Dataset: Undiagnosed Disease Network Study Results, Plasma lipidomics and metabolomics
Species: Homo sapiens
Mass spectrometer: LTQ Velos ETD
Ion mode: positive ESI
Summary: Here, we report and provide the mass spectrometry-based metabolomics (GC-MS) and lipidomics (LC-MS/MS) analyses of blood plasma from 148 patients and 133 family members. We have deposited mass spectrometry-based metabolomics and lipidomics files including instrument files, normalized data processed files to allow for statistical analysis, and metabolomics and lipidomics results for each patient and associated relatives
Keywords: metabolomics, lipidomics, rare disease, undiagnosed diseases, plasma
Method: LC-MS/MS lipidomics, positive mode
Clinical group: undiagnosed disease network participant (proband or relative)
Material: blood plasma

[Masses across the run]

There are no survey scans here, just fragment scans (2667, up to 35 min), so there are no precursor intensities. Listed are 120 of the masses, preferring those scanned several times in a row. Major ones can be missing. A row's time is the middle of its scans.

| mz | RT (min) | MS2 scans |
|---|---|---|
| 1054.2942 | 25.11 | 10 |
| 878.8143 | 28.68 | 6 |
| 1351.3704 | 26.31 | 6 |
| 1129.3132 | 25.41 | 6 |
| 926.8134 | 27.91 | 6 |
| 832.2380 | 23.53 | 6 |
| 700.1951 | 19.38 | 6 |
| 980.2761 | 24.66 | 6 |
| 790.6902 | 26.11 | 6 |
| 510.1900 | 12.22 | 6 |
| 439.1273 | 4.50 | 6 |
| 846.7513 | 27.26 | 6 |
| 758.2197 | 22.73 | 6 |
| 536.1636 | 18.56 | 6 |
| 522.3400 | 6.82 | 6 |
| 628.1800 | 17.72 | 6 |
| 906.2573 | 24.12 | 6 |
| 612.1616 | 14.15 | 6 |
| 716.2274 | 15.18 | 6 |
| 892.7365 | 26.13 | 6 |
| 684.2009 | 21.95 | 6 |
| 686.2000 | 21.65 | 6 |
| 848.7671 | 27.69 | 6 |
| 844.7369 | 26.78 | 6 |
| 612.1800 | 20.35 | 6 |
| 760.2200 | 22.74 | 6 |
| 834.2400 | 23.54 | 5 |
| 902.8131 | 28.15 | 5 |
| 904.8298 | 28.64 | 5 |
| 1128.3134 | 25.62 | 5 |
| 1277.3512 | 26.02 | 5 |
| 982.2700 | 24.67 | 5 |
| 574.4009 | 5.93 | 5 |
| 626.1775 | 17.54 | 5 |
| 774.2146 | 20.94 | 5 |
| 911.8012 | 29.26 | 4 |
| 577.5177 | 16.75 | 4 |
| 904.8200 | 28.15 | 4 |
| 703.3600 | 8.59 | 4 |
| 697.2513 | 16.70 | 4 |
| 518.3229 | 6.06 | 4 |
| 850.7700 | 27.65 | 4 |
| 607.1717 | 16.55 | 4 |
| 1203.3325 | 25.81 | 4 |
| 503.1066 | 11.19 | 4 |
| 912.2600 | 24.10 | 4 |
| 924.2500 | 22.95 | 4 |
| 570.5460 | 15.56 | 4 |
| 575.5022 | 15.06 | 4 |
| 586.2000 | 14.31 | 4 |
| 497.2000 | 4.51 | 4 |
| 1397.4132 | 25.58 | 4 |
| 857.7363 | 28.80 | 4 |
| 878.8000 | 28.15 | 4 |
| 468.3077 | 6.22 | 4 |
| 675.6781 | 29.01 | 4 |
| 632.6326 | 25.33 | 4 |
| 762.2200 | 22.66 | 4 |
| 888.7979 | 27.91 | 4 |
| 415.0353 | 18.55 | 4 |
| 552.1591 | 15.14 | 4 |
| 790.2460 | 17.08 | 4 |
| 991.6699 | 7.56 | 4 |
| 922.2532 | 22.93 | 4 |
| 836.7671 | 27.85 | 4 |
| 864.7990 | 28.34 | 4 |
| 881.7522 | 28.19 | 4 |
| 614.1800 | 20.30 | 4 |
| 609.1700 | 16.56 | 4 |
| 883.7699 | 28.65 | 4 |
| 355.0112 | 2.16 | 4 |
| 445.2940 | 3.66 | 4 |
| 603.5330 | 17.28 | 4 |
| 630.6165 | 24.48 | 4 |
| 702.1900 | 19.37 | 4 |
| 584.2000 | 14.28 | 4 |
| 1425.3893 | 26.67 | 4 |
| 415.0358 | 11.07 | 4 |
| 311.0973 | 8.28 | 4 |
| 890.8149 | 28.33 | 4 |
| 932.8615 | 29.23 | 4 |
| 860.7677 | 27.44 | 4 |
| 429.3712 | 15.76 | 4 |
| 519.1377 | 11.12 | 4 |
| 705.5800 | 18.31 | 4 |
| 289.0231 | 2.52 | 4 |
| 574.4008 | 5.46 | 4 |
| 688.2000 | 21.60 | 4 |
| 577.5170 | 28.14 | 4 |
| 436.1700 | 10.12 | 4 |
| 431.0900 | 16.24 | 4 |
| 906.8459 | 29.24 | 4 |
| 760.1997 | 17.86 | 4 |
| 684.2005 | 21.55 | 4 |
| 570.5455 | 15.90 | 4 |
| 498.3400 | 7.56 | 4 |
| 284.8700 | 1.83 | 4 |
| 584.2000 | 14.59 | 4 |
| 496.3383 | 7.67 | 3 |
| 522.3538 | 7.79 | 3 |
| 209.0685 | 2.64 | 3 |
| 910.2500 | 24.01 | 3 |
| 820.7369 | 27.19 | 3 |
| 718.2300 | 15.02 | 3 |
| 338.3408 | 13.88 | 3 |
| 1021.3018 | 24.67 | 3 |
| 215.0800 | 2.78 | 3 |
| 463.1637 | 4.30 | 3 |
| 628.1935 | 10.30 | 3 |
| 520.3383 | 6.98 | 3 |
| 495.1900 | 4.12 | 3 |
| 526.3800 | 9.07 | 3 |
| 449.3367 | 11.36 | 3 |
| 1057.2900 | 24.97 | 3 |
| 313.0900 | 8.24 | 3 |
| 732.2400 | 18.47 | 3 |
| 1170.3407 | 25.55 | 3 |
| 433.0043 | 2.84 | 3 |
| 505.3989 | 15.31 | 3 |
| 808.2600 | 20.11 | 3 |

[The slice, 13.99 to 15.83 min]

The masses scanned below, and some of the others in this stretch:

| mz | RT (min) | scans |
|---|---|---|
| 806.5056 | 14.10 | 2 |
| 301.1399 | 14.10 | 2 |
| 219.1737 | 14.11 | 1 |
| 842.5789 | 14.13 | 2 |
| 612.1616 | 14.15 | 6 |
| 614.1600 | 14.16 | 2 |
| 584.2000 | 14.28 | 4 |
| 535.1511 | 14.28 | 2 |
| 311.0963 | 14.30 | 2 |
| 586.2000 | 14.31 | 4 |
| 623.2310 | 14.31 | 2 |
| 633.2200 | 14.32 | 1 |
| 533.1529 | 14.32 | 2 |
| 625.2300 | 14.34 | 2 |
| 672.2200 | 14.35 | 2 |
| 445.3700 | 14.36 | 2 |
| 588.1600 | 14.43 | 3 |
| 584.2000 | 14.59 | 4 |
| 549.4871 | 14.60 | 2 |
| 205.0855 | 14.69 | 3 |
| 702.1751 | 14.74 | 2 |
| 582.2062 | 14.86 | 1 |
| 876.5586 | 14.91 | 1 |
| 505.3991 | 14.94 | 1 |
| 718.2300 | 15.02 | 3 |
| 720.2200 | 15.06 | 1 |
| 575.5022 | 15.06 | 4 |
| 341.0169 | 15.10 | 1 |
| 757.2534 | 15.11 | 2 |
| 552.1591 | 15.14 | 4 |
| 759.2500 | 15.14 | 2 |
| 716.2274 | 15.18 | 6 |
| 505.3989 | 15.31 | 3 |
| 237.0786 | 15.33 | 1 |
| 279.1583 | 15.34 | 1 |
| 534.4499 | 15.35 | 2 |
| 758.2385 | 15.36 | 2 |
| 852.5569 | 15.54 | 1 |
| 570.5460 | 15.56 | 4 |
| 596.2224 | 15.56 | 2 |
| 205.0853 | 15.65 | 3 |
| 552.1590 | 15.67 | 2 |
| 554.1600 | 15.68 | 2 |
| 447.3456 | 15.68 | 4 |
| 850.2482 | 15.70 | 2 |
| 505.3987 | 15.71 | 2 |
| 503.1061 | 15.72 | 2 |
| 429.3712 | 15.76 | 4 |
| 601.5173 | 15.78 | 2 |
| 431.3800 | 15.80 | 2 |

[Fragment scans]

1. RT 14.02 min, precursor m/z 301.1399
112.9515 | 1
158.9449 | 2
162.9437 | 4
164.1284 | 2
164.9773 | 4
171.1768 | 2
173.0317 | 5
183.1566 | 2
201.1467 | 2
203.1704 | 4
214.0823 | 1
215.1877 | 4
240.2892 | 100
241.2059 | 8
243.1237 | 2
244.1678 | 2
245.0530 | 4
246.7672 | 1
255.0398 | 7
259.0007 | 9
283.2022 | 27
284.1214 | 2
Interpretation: Tentative composition C16H22NaO4+. This scan alone may not settle the call.

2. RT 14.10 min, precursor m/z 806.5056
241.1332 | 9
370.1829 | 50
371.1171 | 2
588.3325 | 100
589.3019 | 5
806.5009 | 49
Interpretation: Ion C48H69N3NaO6+, likely [M+Na]+ of C48H69N3O6; structure open. Likely class: Benzene and substituted derivatives. This scan alone may not settle the call.
Fragment ions: 806.5009: precursor; 589.3019: C36H42N2NaO4+; 588.3325: C36H46NO6+; 241.1332: C15H17N2O+

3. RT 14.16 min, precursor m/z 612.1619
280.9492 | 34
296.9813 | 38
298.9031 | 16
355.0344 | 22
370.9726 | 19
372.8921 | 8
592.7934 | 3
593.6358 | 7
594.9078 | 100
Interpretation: Likely siloxane background ion. This scan alone may not settle the call.

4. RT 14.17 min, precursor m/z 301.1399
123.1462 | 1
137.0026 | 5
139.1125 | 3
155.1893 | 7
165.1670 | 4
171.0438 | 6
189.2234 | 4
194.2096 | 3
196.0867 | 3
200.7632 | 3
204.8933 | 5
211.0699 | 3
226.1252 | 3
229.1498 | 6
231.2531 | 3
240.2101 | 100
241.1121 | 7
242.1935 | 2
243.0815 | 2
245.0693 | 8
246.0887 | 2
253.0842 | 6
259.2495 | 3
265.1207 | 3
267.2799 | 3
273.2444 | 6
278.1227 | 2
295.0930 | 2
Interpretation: Tentative composition C16H22NaO4+. This scan alone may not settle the call.

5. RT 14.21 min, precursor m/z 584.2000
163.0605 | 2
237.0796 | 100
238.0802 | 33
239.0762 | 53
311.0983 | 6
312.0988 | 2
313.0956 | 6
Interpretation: Formula candidates: C28H36NNaO9P+, score 0.17. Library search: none.

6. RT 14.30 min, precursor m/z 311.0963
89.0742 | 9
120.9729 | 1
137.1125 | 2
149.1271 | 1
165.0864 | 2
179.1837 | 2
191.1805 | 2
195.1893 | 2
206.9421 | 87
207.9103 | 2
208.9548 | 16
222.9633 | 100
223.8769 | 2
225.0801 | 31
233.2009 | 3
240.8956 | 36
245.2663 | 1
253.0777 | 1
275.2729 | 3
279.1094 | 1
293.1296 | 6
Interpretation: Likely siloxane background ion. This scan alone may not settle the call.

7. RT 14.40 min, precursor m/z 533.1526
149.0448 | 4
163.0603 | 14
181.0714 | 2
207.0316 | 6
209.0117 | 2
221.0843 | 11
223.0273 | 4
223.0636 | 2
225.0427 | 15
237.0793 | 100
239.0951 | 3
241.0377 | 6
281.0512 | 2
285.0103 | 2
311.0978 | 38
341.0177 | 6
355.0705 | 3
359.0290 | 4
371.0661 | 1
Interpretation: Formula candidates: C20H29N4O11S+, score 0.20. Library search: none.

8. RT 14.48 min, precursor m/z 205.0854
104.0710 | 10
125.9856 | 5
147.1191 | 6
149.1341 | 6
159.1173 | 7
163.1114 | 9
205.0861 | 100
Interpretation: Tentative composition C12H13O3+. This scan alone may not settle the call.

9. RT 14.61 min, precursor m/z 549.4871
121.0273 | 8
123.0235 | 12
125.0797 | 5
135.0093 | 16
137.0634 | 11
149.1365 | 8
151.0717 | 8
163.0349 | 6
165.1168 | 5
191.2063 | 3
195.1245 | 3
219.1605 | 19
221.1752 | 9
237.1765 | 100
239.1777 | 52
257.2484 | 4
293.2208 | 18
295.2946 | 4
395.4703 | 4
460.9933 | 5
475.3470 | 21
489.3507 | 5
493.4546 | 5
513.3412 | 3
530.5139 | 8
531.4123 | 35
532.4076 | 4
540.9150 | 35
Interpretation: The ion is C35H65O4+. This scan alone may not settle the call. Some main peaks are unassigned, so the spectrum may be mixed.

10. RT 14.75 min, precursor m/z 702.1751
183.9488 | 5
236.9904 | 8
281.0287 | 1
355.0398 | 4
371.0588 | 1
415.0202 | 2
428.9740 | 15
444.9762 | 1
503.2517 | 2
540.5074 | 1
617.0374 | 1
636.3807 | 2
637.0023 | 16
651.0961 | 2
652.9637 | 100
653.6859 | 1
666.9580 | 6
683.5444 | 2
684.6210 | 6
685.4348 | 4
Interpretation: Likely siloxane background ion. This scan alone may not settle the call.

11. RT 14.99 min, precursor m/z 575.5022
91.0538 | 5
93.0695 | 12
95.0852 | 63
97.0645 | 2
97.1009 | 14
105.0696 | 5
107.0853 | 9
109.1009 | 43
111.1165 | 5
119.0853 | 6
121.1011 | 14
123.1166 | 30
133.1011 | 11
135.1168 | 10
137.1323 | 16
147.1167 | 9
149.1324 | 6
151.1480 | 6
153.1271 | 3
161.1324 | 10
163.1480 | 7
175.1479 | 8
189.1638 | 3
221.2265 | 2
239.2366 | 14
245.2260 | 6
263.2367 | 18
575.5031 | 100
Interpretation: The ion is C37H67O4+. Likely class: Glycerolipids.
Fragment ions: 575.5031: precursor; 263.2367: C18H31O+; 245.2260: C18H29+; 239.2366: C16H31O+; 189.1638: C14H21+; 175.1479: C13H19+; 163.1480: C12H19+; 161.1324: C12H17+; 153.1271: C10H17O+; 151.1480: C11H19+; 149.1324: C11H17+; 147.1167: C11H15+; 137.1323: C10H17+; 135.1168: C10H15+; 133.1011: C10H13+; 123.1166: C9H15+; 121.1011: C9H13+; 119.0853: C9H11+; 111.1165: C8H15+; 109.1009: C8H13+; 107.0853: C8H11+; 105.0696: C8H9+; 97.1009: C7H13+; 95.0852: C7H11+; 93.0695: C7H9+; 91.0538: C7H7+

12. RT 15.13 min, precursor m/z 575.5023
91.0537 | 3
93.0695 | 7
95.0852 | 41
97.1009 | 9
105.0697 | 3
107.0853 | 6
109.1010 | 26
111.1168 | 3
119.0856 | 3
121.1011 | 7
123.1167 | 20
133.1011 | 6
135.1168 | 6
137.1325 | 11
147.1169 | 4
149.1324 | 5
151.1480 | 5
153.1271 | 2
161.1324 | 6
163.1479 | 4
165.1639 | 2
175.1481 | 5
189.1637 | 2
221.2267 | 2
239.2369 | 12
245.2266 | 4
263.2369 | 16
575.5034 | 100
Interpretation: The ion is C37H67O4+. Likely class: Glycerolipids.
Fragment ions: 575.5034: precursor; 263.2369: C18H31O+; 245.2266: C18H29+; 239.2369: C16H31O+; 221.2267: C16H29+; 189.1637: C14H21+; 175.1481: C13H19+; 165.1639: C12H21+; 163.1479: C12H19+; 161.1324: C12H17+; 153.1271: C10H17O+; 151.1480: C11H19+; 149.1324: C11H17+; 147.1169: C11H15+; 137.1325: C10H17+; 135.1168: C10H15+; 133.1011: C10H13+; 123.1167: C9H15+; 121.1011: C9H13+; 119.0856: C9H11+; 111.1168: C8H15+; 109.1010: C8H13+; 107.0853: C8H11+; 105.0697: C8H9+; 97.1009: C7H13+; 95.0852: C7H11+; 93.0695: C7H9+; 91.0537: C7H7+

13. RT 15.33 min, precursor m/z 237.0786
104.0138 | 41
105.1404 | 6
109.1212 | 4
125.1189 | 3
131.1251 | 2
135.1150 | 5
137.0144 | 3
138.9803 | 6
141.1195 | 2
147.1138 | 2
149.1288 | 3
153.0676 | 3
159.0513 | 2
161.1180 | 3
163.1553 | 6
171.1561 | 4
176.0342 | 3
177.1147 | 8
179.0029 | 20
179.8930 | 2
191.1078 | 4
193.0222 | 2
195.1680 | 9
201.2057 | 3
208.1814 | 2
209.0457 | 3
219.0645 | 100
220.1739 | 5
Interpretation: Tentative composition C12H14ClN2O+.

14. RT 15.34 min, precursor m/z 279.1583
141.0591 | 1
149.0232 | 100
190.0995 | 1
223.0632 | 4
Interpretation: Ion C16H23O4+, likely [M+H]+ of C16H22O4; structure open.
Fragment ions: 149.0232: C8H5O3+ (C8H18O lost)
Candidates for C16H22O4 [M+H]+, with the chance of each: Dibutyl phthalate, CCCCOC(=O)c1ccccc1C(=O)OCCCC (0.27); Octyl hydrogen phthalate, CCCCCCCCOC(=O)c1ccccc1C(=O)O (0.05); Diisobutyl phthalate, CC(C)COC(=O)c1ccccc1C(=O)OCC(C)C (0.05); other (0.63)

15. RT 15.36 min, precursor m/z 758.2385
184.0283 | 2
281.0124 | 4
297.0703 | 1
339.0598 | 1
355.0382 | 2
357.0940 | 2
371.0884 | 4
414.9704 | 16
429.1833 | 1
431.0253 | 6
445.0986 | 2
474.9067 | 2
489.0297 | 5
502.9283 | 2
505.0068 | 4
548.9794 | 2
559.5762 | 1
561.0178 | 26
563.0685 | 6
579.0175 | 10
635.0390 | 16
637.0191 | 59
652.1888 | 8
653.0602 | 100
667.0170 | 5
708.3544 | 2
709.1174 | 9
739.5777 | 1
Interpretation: Likely siloxane background ion. This scan alone may not settle the call.

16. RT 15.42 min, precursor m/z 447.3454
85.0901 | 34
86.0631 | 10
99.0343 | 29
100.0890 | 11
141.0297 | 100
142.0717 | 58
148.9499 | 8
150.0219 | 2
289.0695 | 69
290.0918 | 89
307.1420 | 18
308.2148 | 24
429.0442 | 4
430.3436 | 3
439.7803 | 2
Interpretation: Tentative composition C28H47O4+. This scan alone may not settle the call. Some main peaks are unassigned, so the spectrum may be mixed.

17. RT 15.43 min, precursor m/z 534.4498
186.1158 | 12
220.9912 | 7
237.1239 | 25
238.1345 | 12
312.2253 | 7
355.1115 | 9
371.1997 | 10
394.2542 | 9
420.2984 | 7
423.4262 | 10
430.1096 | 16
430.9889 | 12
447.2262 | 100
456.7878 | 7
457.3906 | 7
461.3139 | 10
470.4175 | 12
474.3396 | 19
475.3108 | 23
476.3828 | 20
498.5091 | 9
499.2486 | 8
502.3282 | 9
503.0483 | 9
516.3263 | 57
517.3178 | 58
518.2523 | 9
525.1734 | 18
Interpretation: Tentative composition C33H60NO4+. This scan alone may not settle the call. Some main peaks are unassigned, so the spectrum may be mixed.

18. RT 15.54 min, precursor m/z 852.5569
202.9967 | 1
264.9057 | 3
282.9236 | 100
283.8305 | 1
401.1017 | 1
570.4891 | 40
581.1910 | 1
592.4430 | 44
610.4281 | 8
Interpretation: Tentative composition C43H83NO13P+. Another ion of the same compound would help confirm this. Some main peaks are unassigned, so the spectrum may be mixed.

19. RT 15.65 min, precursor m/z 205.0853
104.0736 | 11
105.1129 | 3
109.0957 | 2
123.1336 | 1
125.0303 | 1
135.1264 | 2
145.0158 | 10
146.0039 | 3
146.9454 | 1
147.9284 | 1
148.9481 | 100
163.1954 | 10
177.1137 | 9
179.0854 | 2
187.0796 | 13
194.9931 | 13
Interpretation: Tentative composition C12H13O3+. This scan alone may not settle the call. Some main peaks are unassigned, so the spectrum may be mixed.

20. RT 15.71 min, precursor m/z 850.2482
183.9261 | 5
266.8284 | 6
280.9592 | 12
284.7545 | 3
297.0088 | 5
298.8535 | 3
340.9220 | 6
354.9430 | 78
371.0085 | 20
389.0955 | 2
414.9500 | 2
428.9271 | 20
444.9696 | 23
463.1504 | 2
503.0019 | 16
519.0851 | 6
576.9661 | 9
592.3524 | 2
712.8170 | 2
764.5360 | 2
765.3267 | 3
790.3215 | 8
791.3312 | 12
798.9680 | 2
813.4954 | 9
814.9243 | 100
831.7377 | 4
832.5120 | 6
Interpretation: Likely siloxane background ion. This scan alone may not settle the call.

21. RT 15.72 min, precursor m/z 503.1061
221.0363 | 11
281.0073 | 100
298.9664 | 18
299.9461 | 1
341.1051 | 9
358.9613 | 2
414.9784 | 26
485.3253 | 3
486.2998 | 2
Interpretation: Likely siloxane background ion. This scan alone may not settle the call.

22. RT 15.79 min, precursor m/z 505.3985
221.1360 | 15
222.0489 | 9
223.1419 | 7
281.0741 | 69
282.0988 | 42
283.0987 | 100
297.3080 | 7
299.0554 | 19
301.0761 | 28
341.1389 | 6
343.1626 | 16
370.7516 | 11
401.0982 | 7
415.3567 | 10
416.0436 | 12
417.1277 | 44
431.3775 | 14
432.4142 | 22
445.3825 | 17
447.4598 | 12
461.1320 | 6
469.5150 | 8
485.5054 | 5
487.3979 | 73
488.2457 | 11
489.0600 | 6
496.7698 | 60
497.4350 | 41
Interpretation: Tentative composition C30H53N2O4+. This scan alone may not settle the call. Some main peaks are unassigned, so the spectrum may be mixed.

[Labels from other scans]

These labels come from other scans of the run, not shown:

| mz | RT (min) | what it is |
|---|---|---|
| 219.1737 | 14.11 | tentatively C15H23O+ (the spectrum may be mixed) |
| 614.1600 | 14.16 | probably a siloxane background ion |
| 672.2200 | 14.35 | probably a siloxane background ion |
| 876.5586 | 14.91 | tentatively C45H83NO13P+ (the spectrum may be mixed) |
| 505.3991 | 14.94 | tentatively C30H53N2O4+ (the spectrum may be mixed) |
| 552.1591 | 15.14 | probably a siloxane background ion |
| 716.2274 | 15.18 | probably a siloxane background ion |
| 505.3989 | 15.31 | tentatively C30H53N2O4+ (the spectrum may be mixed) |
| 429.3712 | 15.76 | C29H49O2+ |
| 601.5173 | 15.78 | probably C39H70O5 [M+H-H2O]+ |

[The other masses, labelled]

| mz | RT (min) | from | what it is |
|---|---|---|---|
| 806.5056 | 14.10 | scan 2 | probably C48H69N3O6 [M+Na]+ |
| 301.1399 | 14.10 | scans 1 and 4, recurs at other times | tentatively C16H22NaO4+ (perhaps background, or a peak's tail) |
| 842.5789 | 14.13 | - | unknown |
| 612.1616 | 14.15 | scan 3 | probably a siloxane background ion |
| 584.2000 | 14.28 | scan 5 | unknown |
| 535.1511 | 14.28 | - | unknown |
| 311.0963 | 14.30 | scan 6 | probably a siloxane background ion |
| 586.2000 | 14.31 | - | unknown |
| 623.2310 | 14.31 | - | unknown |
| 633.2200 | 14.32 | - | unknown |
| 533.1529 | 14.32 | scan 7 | unknown |
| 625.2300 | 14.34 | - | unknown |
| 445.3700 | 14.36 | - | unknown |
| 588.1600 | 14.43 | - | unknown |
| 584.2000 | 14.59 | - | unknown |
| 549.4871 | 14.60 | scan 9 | probably C35H65O4+ (the spectrum may be mixed) |
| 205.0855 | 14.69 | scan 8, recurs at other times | tentatively C12H13O3+ (perhaps background, or a peak's tail) |
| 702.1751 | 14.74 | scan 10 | probably a siloxane background ion |
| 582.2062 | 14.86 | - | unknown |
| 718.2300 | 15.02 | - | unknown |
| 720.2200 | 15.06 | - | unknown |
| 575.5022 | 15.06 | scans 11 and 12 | C37H67O4+ |
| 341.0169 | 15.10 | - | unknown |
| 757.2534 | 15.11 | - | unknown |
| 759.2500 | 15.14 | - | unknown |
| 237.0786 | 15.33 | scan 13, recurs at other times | tentatively C12H14ClN2O+ (perhaps background, or a peak's tail) |
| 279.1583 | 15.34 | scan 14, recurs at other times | probably C16H22O4 [M+H]+ (perhaps background, or a peak's tail) |
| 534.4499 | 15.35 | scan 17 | tentatively C33H60NO4+ (the spectrum may be mixed) |
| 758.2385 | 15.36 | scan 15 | probably a siloxane background ion |
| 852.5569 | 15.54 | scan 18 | tentatively C43H83NO13P+ (the spectrum may be mixed) |
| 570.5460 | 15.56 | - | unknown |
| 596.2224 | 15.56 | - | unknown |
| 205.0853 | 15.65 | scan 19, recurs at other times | tentatively C12H13O3+ (the spectrum may be mixed) (perhaps background, or a peak's tail) |
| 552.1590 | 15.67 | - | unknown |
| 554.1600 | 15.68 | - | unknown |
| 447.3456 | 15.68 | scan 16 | tentatively C28H47O4+ (the spectrum may be mixed) |
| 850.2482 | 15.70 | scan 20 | probably a siloxane background ion |
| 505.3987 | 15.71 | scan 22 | tentatively C30H53N2O4+ (the spectrum may be mixed) |
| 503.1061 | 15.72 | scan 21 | probably a siloxane background ion |
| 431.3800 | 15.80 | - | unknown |